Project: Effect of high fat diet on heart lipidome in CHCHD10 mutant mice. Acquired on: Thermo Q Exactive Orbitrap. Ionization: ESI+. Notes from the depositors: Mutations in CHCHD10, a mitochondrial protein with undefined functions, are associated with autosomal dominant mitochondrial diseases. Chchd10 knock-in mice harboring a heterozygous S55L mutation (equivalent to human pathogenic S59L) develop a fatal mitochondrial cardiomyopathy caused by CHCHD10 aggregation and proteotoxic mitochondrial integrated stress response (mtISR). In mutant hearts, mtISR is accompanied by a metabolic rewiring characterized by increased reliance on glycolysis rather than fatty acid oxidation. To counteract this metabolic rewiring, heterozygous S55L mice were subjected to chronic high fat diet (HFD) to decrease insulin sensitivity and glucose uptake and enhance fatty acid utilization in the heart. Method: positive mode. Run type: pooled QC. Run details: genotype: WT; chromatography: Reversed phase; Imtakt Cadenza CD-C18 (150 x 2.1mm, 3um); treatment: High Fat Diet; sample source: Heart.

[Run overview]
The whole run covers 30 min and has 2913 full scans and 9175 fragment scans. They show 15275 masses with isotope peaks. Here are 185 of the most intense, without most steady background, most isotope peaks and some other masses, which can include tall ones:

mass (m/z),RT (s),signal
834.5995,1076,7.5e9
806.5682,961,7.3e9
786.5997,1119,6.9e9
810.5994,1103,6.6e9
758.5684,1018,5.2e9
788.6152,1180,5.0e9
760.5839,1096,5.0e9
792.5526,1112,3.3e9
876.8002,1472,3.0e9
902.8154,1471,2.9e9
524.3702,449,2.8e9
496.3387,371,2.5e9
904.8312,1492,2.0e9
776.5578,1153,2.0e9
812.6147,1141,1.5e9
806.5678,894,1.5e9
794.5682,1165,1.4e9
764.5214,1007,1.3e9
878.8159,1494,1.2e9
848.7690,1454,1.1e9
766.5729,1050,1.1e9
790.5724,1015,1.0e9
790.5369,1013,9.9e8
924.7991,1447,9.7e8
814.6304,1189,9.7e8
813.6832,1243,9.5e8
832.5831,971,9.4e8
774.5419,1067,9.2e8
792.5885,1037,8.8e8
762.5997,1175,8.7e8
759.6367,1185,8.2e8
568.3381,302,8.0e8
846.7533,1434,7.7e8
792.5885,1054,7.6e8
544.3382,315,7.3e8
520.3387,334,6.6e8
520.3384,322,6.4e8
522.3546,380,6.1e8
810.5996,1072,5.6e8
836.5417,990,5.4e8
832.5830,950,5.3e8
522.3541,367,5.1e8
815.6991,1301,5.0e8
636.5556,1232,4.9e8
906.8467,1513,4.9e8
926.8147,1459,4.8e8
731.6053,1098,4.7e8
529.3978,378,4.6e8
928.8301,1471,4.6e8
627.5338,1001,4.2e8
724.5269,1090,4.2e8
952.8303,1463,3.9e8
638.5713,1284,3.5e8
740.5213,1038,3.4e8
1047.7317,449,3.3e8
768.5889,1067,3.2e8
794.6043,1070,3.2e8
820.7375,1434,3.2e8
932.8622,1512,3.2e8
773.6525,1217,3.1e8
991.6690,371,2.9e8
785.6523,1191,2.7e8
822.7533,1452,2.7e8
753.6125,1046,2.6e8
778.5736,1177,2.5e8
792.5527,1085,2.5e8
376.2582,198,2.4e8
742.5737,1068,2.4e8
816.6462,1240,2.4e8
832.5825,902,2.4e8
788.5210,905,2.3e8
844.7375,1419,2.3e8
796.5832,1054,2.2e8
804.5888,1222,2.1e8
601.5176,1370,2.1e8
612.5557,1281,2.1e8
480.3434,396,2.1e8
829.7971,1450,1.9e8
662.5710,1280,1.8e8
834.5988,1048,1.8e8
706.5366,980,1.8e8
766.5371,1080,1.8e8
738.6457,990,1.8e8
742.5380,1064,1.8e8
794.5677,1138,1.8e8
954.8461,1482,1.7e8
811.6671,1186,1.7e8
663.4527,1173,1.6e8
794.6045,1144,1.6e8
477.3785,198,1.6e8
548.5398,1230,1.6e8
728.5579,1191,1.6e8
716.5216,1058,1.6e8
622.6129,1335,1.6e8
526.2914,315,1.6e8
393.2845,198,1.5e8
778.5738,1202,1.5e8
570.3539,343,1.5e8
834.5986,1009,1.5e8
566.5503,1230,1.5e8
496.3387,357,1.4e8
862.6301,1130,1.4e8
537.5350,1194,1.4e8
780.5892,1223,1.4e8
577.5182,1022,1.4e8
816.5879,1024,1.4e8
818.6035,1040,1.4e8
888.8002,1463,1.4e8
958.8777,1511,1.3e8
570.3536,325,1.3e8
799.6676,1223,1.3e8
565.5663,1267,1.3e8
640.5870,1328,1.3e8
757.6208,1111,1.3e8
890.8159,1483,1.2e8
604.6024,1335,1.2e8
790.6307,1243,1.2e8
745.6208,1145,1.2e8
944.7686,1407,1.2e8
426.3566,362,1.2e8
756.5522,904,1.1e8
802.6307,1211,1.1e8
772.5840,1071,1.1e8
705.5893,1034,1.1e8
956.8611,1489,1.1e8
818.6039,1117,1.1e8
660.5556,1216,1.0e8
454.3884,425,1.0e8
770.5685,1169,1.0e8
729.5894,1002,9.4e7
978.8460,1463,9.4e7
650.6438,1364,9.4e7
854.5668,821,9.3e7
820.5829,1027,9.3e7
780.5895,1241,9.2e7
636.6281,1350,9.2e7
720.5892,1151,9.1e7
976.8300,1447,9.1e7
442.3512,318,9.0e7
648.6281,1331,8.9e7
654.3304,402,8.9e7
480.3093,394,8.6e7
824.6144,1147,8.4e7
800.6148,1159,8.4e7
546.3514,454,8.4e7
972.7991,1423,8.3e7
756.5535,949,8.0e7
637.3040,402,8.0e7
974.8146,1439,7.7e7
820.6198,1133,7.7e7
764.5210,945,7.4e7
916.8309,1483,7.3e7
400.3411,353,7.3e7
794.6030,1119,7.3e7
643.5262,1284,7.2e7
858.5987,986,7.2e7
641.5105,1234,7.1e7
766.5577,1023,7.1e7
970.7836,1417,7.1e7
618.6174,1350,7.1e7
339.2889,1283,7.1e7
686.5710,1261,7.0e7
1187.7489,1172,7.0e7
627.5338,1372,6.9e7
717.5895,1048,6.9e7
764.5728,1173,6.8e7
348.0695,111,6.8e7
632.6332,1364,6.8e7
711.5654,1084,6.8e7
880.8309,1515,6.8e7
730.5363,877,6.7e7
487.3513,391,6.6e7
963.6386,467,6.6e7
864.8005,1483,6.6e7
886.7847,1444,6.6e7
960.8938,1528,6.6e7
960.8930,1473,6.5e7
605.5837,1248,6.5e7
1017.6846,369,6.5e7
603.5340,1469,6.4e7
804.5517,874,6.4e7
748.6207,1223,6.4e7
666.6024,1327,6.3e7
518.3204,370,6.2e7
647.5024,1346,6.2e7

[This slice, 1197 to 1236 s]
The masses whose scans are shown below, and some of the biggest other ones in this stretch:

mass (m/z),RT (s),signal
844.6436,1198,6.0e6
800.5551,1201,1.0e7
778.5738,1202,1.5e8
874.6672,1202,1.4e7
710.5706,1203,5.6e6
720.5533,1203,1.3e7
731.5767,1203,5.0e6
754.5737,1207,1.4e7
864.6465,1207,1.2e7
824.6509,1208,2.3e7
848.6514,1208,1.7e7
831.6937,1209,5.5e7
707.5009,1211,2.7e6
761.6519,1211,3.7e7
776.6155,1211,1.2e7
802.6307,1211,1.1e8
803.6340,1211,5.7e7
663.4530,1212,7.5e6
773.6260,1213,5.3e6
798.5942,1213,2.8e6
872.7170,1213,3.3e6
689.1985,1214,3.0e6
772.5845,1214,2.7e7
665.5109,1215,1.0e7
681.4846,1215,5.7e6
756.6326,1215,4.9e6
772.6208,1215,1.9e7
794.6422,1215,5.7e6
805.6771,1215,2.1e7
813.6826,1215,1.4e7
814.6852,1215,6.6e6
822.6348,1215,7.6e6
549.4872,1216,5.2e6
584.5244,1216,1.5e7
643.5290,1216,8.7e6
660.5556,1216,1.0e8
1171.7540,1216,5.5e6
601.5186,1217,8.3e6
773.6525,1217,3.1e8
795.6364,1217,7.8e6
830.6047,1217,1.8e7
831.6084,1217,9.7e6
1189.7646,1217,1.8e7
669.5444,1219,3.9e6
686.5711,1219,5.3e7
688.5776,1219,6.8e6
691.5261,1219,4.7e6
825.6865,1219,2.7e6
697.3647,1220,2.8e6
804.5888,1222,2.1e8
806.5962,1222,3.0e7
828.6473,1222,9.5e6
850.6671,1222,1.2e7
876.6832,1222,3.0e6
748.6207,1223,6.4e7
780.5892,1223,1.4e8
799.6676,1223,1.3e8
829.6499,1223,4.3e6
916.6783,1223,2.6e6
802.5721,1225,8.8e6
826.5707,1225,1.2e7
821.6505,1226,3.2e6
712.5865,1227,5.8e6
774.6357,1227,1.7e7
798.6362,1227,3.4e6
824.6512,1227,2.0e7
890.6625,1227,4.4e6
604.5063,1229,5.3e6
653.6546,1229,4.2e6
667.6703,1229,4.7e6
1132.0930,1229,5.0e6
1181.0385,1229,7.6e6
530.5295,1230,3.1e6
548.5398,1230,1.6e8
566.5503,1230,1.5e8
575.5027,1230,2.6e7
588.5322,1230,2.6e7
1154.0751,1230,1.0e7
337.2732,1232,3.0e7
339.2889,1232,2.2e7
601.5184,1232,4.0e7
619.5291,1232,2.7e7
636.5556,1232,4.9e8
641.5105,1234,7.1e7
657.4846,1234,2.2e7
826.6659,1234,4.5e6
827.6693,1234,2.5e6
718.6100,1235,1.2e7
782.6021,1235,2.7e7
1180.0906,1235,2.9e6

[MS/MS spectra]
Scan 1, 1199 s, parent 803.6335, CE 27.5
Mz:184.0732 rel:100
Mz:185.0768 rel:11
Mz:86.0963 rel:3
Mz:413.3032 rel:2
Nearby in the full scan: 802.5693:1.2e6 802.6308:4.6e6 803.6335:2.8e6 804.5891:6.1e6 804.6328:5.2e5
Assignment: [M+H]+ of PC 37:1, C45H88NO8P. What was isolated is the M+1 isotope of that ion.

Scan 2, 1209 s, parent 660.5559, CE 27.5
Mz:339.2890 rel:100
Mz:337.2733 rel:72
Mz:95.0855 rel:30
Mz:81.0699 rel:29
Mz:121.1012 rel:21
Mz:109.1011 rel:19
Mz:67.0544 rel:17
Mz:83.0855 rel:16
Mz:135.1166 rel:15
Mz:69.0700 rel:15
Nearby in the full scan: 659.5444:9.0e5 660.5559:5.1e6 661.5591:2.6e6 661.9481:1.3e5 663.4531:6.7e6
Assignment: [M+NH4]+ of DG 38:5, C41H70O5 (rule-based lipid annotation).
Peak formulas, by exact mass:
- m/z 339.2890 C21H39O3+
- m/z 337.2733 C21H37O3+
- m/z 135.1166 C10H15+
- m/z 121.1012 C9H13+
- m/z 109.1011 C8H13+
- m/z 95.0855 C7H11+
- m/z 83.0855 C6H11+
- m/z 81.0699 C6H9+
- m/z 69.0700 C5H9+
- m/z 67.0544 C5H7+

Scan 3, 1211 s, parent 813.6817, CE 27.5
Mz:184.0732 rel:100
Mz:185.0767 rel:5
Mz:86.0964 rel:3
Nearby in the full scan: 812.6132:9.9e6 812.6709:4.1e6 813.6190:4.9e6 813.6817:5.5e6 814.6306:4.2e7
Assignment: [M+H]+ of SM 42:2;O2, C47H93N2O6P.

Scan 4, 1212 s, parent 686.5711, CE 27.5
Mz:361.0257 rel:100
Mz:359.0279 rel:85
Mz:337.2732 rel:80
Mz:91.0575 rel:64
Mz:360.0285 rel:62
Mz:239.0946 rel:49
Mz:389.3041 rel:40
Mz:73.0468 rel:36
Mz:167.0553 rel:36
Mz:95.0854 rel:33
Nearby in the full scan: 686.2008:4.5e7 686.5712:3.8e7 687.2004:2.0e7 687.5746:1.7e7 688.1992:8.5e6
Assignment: Tentative composition C43H76NO5+. The spectrum may be mixed.

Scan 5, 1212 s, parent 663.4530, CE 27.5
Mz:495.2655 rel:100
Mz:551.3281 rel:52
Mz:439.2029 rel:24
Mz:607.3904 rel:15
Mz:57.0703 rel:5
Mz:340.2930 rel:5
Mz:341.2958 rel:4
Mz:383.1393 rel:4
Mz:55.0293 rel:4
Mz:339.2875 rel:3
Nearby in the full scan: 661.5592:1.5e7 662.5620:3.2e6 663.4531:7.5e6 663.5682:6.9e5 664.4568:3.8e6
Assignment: [M+H]+ of Tris(2,4-di-tert-butylphenyl)phosphate (C42H63O4P); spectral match. CC(C)(C)c1ccc(OP(=O)(Oc2ccc(C(C)(C)C)cc2C(C)(C)C)Oc2ccc(C(C)(C)C)cc2C(C)(C)C)c(C(C)(C)C)c1.
Peak formulas, by exact mass:
- m/z 607.3904 C38H56O4P+ (loss of C4H8)
- m/z 551.3281 C34H48O4P+ (loss of C8H16)
- m/z 495.2655 C30H40O4P+ (loss of C12H24)
- m/z 439.2029 C26H32O4P+
- m/z 383.1393 C22H24O4P+

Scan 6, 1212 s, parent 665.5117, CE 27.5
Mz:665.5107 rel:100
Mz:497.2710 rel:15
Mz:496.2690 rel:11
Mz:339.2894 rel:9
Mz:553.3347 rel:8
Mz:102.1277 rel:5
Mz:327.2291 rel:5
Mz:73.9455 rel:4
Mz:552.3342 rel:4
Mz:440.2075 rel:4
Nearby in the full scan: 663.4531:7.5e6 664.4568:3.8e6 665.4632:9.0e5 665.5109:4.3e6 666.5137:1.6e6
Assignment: Comes out with scan 2, and the two masses fit one molecule, C41H70O5, as [M+NH4]+ there and [M+Na]+ here. The ion is then C41H70NaO5+.

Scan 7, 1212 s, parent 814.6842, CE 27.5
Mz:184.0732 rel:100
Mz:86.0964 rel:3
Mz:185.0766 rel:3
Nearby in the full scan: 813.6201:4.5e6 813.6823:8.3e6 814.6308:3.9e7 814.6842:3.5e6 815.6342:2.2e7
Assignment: Probably SM 42:2;O2, C47H93N2O6P, as [M+H]+. What was isolated is the M+1 isotope of that ion. The spectrum may be mixed.

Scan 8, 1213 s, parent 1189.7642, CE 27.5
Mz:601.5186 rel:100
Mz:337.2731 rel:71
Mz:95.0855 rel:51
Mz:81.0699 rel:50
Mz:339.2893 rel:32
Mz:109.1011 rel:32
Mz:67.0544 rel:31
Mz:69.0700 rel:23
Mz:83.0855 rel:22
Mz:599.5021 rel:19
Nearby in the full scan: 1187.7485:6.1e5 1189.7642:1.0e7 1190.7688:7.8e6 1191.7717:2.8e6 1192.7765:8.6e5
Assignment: Tentative composition C63H115O16P2+. Class: Glycerophospholipids.
Peak formulas, by exact mass:
- m/z 339.2893 C21H39O3+
- m/z 337.2731 C21H37O3+
- m/z 109.1011 C8H13+
- m/z 95.0855 C7H11+
- m/z 83.0855 C6H11+
- m/z 81.0699 C6H9+
- m/z 69.0700 C5H9+
- m/z 67.0544 C5H7+

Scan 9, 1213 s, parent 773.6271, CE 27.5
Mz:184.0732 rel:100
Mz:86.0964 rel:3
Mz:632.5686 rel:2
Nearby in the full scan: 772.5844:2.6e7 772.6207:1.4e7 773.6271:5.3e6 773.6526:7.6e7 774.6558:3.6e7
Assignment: Probably PC O-36:2, C44H86NO7P, as [M+H]+. What was isolated is the M+1 isotope of that ion. The spectrum may be mixed.

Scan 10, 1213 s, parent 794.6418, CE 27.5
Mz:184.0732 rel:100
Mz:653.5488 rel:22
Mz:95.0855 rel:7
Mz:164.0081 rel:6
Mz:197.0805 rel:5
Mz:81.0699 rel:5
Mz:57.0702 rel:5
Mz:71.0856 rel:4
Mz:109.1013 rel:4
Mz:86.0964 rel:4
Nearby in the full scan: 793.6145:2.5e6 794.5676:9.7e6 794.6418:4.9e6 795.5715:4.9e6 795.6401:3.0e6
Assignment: Tentative composition C47H89NO6P+. This ion alone may not settle the call. The spectrum may be mixed.
Peak formulas, by exact mass:
- m/z 109.1013 C8H13+
- m/z 95.0855 C7H11+
- m/z 81.0699 C6H9+
- m/z 71.0856 C5H11+
- m/z 57.0702 C4H9+

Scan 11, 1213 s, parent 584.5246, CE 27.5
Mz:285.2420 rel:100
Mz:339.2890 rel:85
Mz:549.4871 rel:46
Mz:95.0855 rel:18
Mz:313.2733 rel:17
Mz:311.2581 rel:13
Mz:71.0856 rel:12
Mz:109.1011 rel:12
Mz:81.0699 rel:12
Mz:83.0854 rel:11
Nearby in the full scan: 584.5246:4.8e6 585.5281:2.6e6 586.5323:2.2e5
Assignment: DG 14:0_18:1, C35H66O5, [M+NH4]+; diacylglycerol by its class-specific fragments.
Peak formulas, by exact mass:
- m/z 549.4871 C35H65O4+ (loss of H2O + NH3)
- m/z 339.2890 C21H39O3+
- m/z 313.2733 C19H37O3+
- m/z 311.2581 C19H35O3+
- m/z 285.2420 C17H33O3+
- m/z 109.1011 C8H13+
- m/z 95.0855 C7H11+
- m/z 83.0854 C6H11+
- m/z 81.0699 C6H9+
- m/z 71.0856 C5H11+

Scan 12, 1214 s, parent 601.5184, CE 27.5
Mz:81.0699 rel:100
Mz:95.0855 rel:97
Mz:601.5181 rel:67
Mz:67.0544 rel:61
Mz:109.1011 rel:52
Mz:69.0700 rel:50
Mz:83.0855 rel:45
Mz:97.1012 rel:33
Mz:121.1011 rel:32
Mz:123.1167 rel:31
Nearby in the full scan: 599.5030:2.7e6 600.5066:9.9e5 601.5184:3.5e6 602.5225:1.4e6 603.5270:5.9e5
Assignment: Ion formula C39H69O4+; adduct and structure open.
Peak formulas, by exact mass:
- m/z 601.5181 C39H69O4+ (precursor)
- m/z 123.1167 C9H15+
- m/z 121.1011 C9H13+
- m/z 109.1011 C8H13+
- m/z 97.1012 C7H13+
- m/z 95.0855 C7H11+
- m/z 83.0855 C6H11+
- m/z 81.0699 C6H9+
- m/z 69.0700 C5H9+
- m/z 67.0544 C5H7+

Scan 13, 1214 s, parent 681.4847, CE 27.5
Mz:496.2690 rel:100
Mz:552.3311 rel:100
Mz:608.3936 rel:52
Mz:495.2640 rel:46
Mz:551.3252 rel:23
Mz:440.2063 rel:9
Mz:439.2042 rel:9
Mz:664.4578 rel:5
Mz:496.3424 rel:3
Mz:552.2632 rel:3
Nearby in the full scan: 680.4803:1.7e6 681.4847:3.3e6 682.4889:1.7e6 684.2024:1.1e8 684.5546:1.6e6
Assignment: Comes out with scan 2, and together they fit one molecule, C41H70O5, as [M+NH4]+ there and [M+K]+ here. That would make the ion C41H70KO5+.

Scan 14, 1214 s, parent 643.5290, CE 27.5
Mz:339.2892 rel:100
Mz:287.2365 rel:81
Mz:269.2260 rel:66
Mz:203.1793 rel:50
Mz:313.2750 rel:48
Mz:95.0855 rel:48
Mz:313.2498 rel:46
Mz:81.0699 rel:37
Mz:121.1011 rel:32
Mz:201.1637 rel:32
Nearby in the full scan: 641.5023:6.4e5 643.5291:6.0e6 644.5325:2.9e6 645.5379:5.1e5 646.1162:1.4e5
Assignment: Appears at about the same time as scan 2, and the two masses fit one molecule, C41H70O5, as [M+NH4]+ there and [M+H]+ here. The ion is then C41H71O5+.
Peak formulas, by exact mass:
- m/z 339.2892 C21H39O3+
- m/z 287.2365 C20H31O+
- m/z 269.2260 C20H29+
- m/z 203.1793 C15H23+
- m/z 201.1637 C15H21+
- m/z 121.1011 C9H13+
- m/z 95.0855 C7H11+
- m/z 81.0699 C6H9+

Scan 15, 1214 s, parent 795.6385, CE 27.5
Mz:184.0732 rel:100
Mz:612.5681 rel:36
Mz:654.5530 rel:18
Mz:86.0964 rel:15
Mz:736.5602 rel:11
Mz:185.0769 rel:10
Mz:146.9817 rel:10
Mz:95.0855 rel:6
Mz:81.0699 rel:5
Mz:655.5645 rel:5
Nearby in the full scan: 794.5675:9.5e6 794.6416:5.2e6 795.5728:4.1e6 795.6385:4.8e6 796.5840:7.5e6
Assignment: Small ions: 95.0855 C7H11+, 86.0964 C5H12N+.

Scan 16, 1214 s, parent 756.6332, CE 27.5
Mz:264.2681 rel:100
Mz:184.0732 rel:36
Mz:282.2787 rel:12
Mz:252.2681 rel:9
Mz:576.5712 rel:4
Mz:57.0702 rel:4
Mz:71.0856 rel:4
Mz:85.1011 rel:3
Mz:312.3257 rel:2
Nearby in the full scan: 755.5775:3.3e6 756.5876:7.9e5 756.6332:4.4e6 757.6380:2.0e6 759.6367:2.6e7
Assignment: Level 3: HexCer 18:1;O2/20:0 | C44H85NO8 | [M+H]+.
Peak formulas, by exact mass:
- m/z 282.2787 C18H36NO+
- m/z 264.2681 C18H34N+
- m/z 252.2681 C17H34N+

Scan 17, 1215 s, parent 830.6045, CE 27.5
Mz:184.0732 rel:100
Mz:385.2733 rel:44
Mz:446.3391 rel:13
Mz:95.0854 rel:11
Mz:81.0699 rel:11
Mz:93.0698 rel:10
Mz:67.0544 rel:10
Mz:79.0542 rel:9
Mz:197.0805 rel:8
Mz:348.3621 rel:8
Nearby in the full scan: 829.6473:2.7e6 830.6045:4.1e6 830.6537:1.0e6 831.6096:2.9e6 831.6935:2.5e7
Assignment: Ion formula C49H85NO7P+; adduct and structure open.
Peak formulas, by exact mass:
- m/z 446.3391 C24H49NO4P+
- m/z 385.2733 C25H37O3+
- m/z 348.3621 C24H46N+
- m/z 197.0805 C10H13O4+
- m/z 95.0854 C7H11+
- m/z 93.0698 C7H9+
- m/z 81.0699 C6H9+
- m/z 79.0542 C6H7+
- m/z 67.0544 C5H7+

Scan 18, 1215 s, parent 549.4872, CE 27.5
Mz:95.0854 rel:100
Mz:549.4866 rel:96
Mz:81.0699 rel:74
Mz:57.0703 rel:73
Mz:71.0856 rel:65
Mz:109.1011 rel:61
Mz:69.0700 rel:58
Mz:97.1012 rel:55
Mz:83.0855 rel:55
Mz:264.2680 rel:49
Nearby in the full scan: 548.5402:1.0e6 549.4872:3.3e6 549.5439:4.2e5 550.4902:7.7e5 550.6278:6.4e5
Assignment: Appears at about the same time as scan 11, and the two masses fit one molecule, C35H66O5, as [M+NH4]+ there and [M+H-H2O]+ here. That would make the ion C35H65O4+.
Peak formulas, by exact mass:
- m/z 549.4866 C35H65O4+ (precursor)
- m/z 109.1011 C8H13+
- m/z 97.1012 C7H13+
- m/z 95.0854 C7H11+
- m/z 83.0855 C6H11+
- m/z 81.0699 C6H9+
- m/z 71.0856 C5H11+
- m/z 69.0700 C5H9+
- m/z 57.0703 C4H9+

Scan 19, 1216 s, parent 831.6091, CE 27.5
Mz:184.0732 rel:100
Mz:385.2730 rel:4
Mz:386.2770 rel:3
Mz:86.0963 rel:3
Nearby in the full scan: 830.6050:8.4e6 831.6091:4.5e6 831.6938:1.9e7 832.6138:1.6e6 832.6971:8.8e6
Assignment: Ion formula C49H85NO7P+; adduct and structure open. Class: Glycerophospholipids. What was isolated is the M+1 isotope of that ion. The spectrum may be mixed.

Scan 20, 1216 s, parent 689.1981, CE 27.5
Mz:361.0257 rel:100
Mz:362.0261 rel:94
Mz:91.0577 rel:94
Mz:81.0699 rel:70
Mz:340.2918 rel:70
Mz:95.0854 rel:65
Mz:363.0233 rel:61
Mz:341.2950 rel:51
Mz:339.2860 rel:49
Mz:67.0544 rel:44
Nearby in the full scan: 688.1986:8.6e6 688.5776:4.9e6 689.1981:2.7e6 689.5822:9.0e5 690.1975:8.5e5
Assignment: Small ions: 95.0854 C7H11+, 81.0699 C6H9+, 67.0544 C5H7+. The spectrum may be mixed.

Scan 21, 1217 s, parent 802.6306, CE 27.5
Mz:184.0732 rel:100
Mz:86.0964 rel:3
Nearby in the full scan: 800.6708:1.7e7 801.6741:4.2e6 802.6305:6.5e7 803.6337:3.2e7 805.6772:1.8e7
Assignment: [M+H]+ of PC 37:1, C45H88NO8P.

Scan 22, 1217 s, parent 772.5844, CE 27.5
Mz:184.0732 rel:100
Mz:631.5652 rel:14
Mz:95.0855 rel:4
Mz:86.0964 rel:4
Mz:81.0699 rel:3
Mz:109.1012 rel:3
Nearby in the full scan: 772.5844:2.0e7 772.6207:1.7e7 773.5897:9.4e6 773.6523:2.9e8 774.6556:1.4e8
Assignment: Ion formula C43H83NO8P+; adduct and structure open. Class: Glycerophospholipids.
Peak formulas, by exact mass:
- m/z 631.5652 C41H75O4+ (loss of C2H8NO4P)
- m/z 95.0855 C7H11+

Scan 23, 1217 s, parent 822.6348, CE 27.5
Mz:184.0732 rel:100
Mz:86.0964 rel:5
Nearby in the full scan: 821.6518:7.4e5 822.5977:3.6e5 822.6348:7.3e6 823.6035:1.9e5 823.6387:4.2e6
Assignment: C48H89NO7P+; most likely C48H88NO7P as [M+H]+. No structure assigned.
Peak formulas, by exact mass:
- m/z 86.0964 C5H12N+

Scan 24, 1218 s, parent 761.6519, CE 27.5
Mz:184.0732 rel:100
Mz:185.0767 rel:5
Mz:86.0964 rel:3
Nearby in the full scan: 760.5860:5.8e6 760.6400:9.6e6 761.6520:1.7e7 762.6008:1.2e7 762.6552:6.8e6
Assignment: C43H90N2O6P+; most likely C43H89N2O6P as [M+H]+. No structure assigned.

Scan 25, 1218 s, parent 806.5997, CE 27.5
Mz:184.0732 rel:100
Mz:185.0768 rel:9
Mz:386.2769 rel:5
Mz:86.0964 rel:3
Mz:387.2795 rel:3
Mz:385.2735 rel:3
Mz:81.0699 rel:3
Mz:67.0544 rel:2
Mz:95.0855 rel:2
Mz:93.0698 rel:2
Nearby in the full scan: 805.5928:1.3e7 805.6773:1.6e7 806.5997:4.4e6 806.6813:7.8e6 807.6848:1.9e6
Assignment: C47H85NO7P+; most likely C47H84NO7P as [M+H]+. No structure assigned.

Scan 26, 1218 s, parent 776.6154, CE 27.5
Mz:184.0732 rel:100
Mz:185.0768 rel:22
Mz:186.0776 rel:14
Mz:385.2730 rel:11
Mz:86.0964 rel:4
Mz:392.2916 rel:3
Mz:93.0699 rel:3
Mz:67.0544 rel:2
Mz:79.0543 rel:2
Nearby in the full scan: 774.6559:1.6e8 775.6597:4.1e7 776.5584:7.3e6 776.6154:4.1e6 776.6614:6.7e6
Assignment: C43H87NO8P+; most likely C43H86NO8P as [M+H]+. No structure assigned. Class: Glycerophospholipids.
Peak formulas, by exact mass:
- m/z 385.2730 C25H37O3+

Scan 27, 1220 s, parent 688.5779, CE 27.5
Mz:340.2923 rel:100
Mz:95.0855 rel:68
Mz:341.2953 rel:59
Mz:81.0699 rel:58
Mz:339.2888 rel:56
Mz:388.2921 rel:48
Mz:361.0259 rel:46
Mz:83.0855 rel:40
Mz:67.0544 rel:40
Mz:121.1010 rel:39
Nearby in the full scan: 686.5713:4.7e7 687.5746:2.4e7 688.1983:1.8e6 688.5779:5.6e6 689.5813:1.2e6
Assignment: Ion formula C43H76NO5+; adduct and structure open. Class: Glycerolipids. What was isolated is the M+2 isotope of that ion.

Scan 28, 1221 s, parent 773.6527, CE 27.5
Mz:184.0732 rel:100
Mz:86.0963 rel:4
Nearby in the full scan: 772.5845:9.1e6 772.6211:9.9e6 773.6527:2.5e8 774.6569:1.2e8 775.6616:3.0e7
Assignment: [M+H]+ of SM 39:1;O2, C44H89N2O6P.

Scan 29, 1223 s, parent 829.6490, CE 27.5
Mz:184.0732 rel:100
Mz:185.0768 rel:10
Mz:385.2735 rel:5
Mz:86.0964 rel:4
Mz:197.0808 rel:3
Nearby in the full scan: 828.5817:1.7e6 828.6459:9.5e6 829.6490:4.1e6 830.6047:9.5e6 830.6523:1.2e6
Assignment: Tentative composition C47H91NO8P+.

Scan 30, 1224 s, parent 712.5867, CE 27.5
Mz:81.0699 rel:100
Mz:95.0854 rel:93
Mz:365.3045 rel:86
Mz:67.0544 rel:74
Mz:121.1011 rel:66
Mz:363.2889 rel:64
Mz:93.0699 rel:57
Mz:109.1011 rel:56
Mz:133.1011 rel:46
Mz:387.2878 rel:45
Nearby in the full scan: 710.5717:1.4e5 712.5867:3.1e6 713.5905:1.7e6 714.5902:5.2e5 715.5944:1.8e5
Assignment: C45H78NO5+; most likely C45H74O5 as [M+NH4]+. No structure assigned.
Peak formulas, by exact mass:
- m/z 387.2878 C25H39O3+
- m/z 365.3045 C23H41O3+
- m/z 363.2889 C23H39O3+
- m/z 133.1011 C10H13+
- m/z 121.1011 C9H13+
- m/z 109.1011 C8H13+
- m/z 95.0854 C7H11+
- m/z 93.0699 C7H9+
- m/z 81.0699 C6H9+
- m/z 67.0544 C5H7+

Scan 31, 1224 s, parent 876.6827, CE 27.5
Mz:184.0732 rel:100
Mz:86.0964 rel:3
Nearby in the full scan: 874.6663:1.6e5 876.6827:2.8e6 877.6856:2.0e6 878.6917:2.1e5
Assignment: [M+H]+ of PC O-44:6, C52H94NO7P (rule-based lipid annotation). Only the total of carbons and double bonds is known.

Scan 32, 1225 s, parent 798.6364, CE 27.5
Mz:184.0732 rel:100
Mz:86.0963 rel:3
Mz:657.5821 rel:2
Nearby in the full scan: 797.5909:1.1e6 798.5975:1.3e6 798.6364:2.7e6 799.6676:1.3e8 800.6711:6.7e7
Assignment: ether phosphatidylcholine; PC O-38:3; C46H88NO7P; [M+H]+.

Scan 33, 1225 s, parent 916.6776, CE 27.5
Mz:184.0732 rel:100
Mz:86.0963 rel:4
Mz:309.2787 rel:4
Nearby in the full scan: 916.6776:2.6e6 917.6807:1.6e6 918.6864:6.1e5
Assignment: C54H95NO8P+; most likely C54H94NO8P as [M+H]+. No structure assigned.
Peak formulas, by exact mass:
- m/z 86.0963 C5H12N+

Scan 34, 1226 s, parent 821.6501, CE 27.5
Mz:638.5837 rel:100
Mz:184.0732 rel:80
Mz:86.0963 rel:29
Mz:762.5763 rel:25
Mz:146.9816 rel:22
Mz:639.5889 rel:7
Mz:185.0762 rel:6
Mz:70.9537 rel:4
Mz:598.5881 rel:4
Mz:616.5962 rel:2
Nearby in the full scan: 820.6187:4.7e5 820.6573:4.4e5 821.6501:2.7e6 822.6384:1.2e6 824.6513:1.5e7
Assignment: C46H91N2NaO6P+; most likely C46H91N2O6P as [M+Na]+. No structure assigned.
Peak formulas, by exact mass:
- m/z 762.5763 C43H82NNaO6P+ (loss of C3H9N)
- m/z 146.9816 C2H5NaO4P+
- m/z 86.0963 C5H12N+

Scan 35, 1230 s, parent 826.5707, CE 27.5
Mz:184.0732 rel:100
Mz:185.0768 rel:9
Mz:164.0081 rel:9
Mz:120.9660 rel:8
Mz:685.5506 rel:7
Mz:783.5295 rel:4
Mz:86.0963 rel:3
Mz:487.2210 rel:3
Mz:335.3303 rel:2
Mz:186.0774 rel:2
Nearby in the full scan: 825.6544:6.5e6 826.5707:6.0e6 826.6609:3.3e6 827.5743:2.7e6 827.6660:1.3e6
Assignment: Tentative composition C47H82NNaO7P+.
Peak formulas, by exact mass:
- m/z 164.0081 C2H8NNaO4P+

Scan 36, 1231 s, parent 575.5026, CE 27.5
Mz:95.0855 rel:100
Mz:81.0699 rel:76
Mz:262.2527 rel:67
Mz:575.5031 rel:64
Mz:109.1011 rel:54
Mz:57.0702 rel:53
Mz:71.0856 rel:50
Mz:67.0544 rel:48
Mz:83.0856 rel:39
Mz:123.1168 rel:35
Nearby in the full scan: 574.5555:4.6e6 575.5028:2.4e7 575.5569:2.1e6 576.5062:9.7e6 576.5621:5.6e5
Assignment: Tentative composition C37H67O4+. This spectrum alone may not be enough to confirm it.
Peak formulas, by exact mass:
- m/z 575.5031 C37H67O4+ (precursor)
- m/z 123.1168 C9H15+
- m/z 109.1011 C8H13+
- m/z 95.0855 C7H11+
- m/z 83.0856 C6H11+
- m/z 81.0699 C6H9+
- m/z 71.0856 C5H11+
- m/z 67.0544 C5H7+
- m/z 57.0702 C4H9+

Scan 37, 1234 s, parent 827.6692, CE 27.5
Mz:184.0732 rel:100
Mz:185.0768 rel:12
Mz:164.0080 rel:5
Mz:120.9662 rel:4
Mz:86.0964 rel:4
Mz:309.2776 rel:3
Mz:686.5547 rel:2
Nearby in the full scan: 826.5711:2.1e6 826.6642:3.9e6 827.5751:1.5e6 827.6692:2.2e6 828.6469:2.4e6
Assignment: Probably PC O-40:3, C48H92NO7P, as [M+H]+. What was isolated is the M+1 isotope of that ion.

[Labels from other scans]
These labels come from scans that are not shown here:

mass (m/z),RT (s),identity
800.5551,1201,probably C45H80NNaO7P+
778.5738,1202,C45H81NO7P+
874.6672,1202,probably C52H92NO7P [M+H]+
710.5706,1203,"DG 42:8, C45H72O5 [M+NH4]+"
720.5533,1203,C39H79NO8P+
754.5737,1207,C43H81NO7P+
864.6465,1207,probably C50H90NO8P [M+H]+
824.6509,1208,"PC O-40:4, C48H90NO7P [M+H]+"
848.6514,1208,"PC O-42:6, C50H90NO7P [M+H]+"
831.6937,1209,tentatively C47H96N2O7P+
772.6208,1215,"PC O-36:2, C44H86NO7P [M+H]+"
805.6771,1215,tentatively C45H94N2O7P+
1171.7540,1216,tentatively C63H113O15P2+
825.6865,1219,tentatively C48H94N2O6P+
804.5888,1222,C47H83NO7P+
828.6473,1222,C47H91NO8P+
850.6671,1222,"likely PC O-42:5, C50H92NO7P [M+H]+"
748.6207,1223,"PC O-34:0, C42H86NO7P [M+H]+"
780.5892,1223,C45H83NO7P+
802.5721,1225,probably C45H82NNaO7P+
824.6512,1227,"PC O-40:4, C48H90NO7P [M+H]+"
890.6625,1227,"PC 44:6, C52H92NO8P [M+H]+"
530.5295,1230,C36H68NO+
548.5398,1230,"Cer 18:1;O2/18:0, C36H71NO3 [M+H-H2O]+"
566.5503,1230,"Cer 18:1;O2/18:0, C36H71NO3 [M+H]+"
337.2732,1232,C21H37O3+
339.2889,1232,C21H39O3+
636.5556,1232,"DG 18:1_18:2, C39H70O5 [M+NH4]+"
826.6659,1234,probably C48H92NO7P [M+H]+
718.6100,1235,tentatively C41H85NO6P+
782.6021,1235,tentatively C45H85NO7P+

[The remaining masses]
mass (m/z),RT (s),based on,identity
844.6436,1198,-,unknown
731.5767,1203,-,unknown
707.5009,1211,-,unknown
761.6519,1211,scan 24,probably C43H89N2O6P [M+H]+
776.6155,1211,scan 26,probably C43H86NO8P [M+H]+
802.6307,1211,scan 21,"PC 37:1, C45H88NO8P [M+H]+"
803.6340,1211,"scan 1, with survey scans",probably an isotope peak of 802.6307
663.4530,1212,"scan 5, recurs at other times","putatively Tris(2,4-di-tert-butylphenyl)phosphate, C42H63O4P [M+H]+, usually a lab contaminant (perhaps background, or a peak's tail)"
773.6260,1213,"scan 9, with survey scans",probably an isotope peak of 772.6208
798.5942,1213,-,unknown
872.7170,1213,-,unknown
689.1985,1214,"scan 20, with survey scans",probably an isotope peak of 688.1986
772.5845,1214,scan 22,C43H83NO8P+
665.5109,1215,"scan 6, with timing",probably [M+Na]+ of the molecule that gives 660.5556 (DG 38:5)
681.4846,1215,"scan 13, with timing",probably [M+K]+ of the molecule that gives 660.5556 (DG 38:5)
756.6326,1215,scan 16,"HexCer 18:1;O2/20:0, C44H85NO8 [M+H]+"
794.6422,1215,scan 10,tentatively C47H89NO6P+ (the spectrum may be mixed)
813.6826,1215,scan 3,"SM 42:2;O2, C47H93N2O6P [M+H]+"
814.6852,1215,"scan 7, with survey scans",probably an isotope peak of 813.6826
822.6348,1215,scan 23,probably C48H88NO7P [M+H]+
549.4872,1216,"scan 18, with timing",probably [M+H-H2O]+ of the molecule that gives 584.5244 (DG 14:0_18:1)
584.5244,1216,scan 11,"DG 14:0_18:1, C35H66O5 [M+NH4]+"
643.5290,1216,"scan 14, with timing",probably [M+H]+ of the molecule that gives 660.5556 (DG 38:5)
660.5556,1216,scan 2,"DG 38:5, C41H70O5 [M+NH4]+"
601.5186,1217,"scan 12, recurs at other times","C39H69O4+ (perhaps background, or a peak's tail)"
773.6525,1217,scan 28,"SM 39:1;O2, C44H89N2O6P [M+H]+"
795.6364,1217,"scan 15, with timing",probably [M+Na]+ of the molecule that gives 773.6525 (SM 39:1;O2)
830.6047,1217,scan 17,C49H85NO7P+
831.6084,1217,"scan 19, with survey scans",probably an isotope peak of 830.6047
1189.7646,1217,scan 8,tentatively C63H115O16P2+
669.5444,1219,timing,probably [M+H]+ of the molecule that gives 686.5711 (tentatively C43H72O5)
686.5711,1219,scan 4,"tentatively C43H76NO5+ (the spectrum may be mixed), which with 669.5444 and 691.5261 fits [M+NH4]+ of C43H72O5"
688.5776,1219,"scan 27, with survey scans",probably an isotope peak of 686.5711
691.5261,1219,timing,probably [M+Na]+ of the molecule that gives 686.5711 (tentatively C43H72O5)
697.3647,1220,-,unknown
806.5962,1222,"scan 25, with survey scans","probably an isotope peak of 804.5888, and not the ion that its scan alone suggests"
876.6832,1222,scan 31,"PC O-44:6, C52H94NO7P [M+H]+"
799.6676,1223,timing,probably [M+H]+ of the molecule that gives 821.6505 (C46H91N2O6P)
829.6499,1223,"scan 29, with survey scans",probably an isotope peak of 828.6473
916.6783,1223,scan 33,probably C54H94NO8P [M+H]+
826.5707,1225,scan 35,tentatively C47H82NNaO7P+
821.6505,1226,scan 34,probably C46H91N2O6P [M+Na]+
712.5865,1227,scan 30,probably C45H74O5 [M+NH4]+
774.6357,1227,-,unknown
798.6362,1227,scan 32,"PC O-38:3, C46H88NO7P [M+H]+"
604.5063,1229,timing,probably [M+K]+ of the molecule that gives 566.5503 (Cer 18:1;O2/18:0)
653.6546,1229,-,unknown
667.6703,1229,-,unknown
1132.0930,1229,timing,probably [2M+H]+ of the molecule that gives 566.5503 (Cer 18:1;O2/18:0)
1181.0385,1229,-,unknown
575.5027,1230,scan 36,tentatively C37H67O4+
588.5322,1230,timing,probably [M+Na]+ of the molecule that gives 566.5503 (Cer 18:1;O2/18:0)
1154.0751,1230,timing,probably [2M+Na]+ of the molecule that gives 566.5503 (Cer 18:1;O2/18:0)
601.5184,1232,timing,probably [M+H-H2O]+ of the molecule that gives 636.5556 (DG 18:1_18:2)
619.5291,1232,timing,probably [M+H]+ of the molecule that gives 636.5556 (DG 18:1_18:2)
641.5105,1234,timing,probably [M+Na]+ of the molecule that gives 636.5556 (DG 18:1_18:2)
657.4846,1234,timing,probably [M+K]+ of the molecule that gives 636.5556 (DG 18:1_18:2)
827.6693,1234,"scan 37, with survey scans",probably an isotope peak of 826.6659
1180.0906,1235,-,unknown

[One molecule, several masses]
- At 1216 s, 4 masses probably come from one molecule, DG 38:5 (C41H70O5): 660.5556 [M+NH4]+, 643.5290 [M+H]+, 665.5109 [M+Na]+ and 681.4846 [M+K]+.
- At 1216 s, 2 masses probably come from one molecule, DG 14:0_18:1 (C35H66O5): 584.5244 [M+NH4]+ and 549.4872 [M+H-H2O]+.
- At 1217 s, 2 masses probably come from one molecule, SM 39:1;O2 (C44H89N2O6P): 773.6525 [M+H]+ and 795.6364 [M+Na]+.
- At 1219 s, 3 masses probably come from one molecule, C43H72O5: 686.5711 [M+NH4]+, 669.5444 [M+H]+ and 691.5261 [M+Na]+.
- At 1226 s, 2 masses probably come from one molecule, C46H91N2O6P: 821.6505 [M+Na]+ and 799.6676 [M+H]+.
- At 1230 s, 5 masses probably come from one molecule, Cer 18:1;O2/18:0 (C36H71NO3): 566.5503 [M+H]+, 588.5322 [M+Na]+, 604.5063 [M+K]+, 1132.0930 [2M+H]+ and 1154.0751 [2M+Na]+.
- At 1232 s, 5 masses probably come from one molecule, DG 18:1_18:2 (C39H70O5): 636.5556 [M+NH4]+, 619.5291 [M+H]+, 641.5105 [M+Na]+, 657.4846 [M+K]+ and 601.5184 [M+H-H2O]+.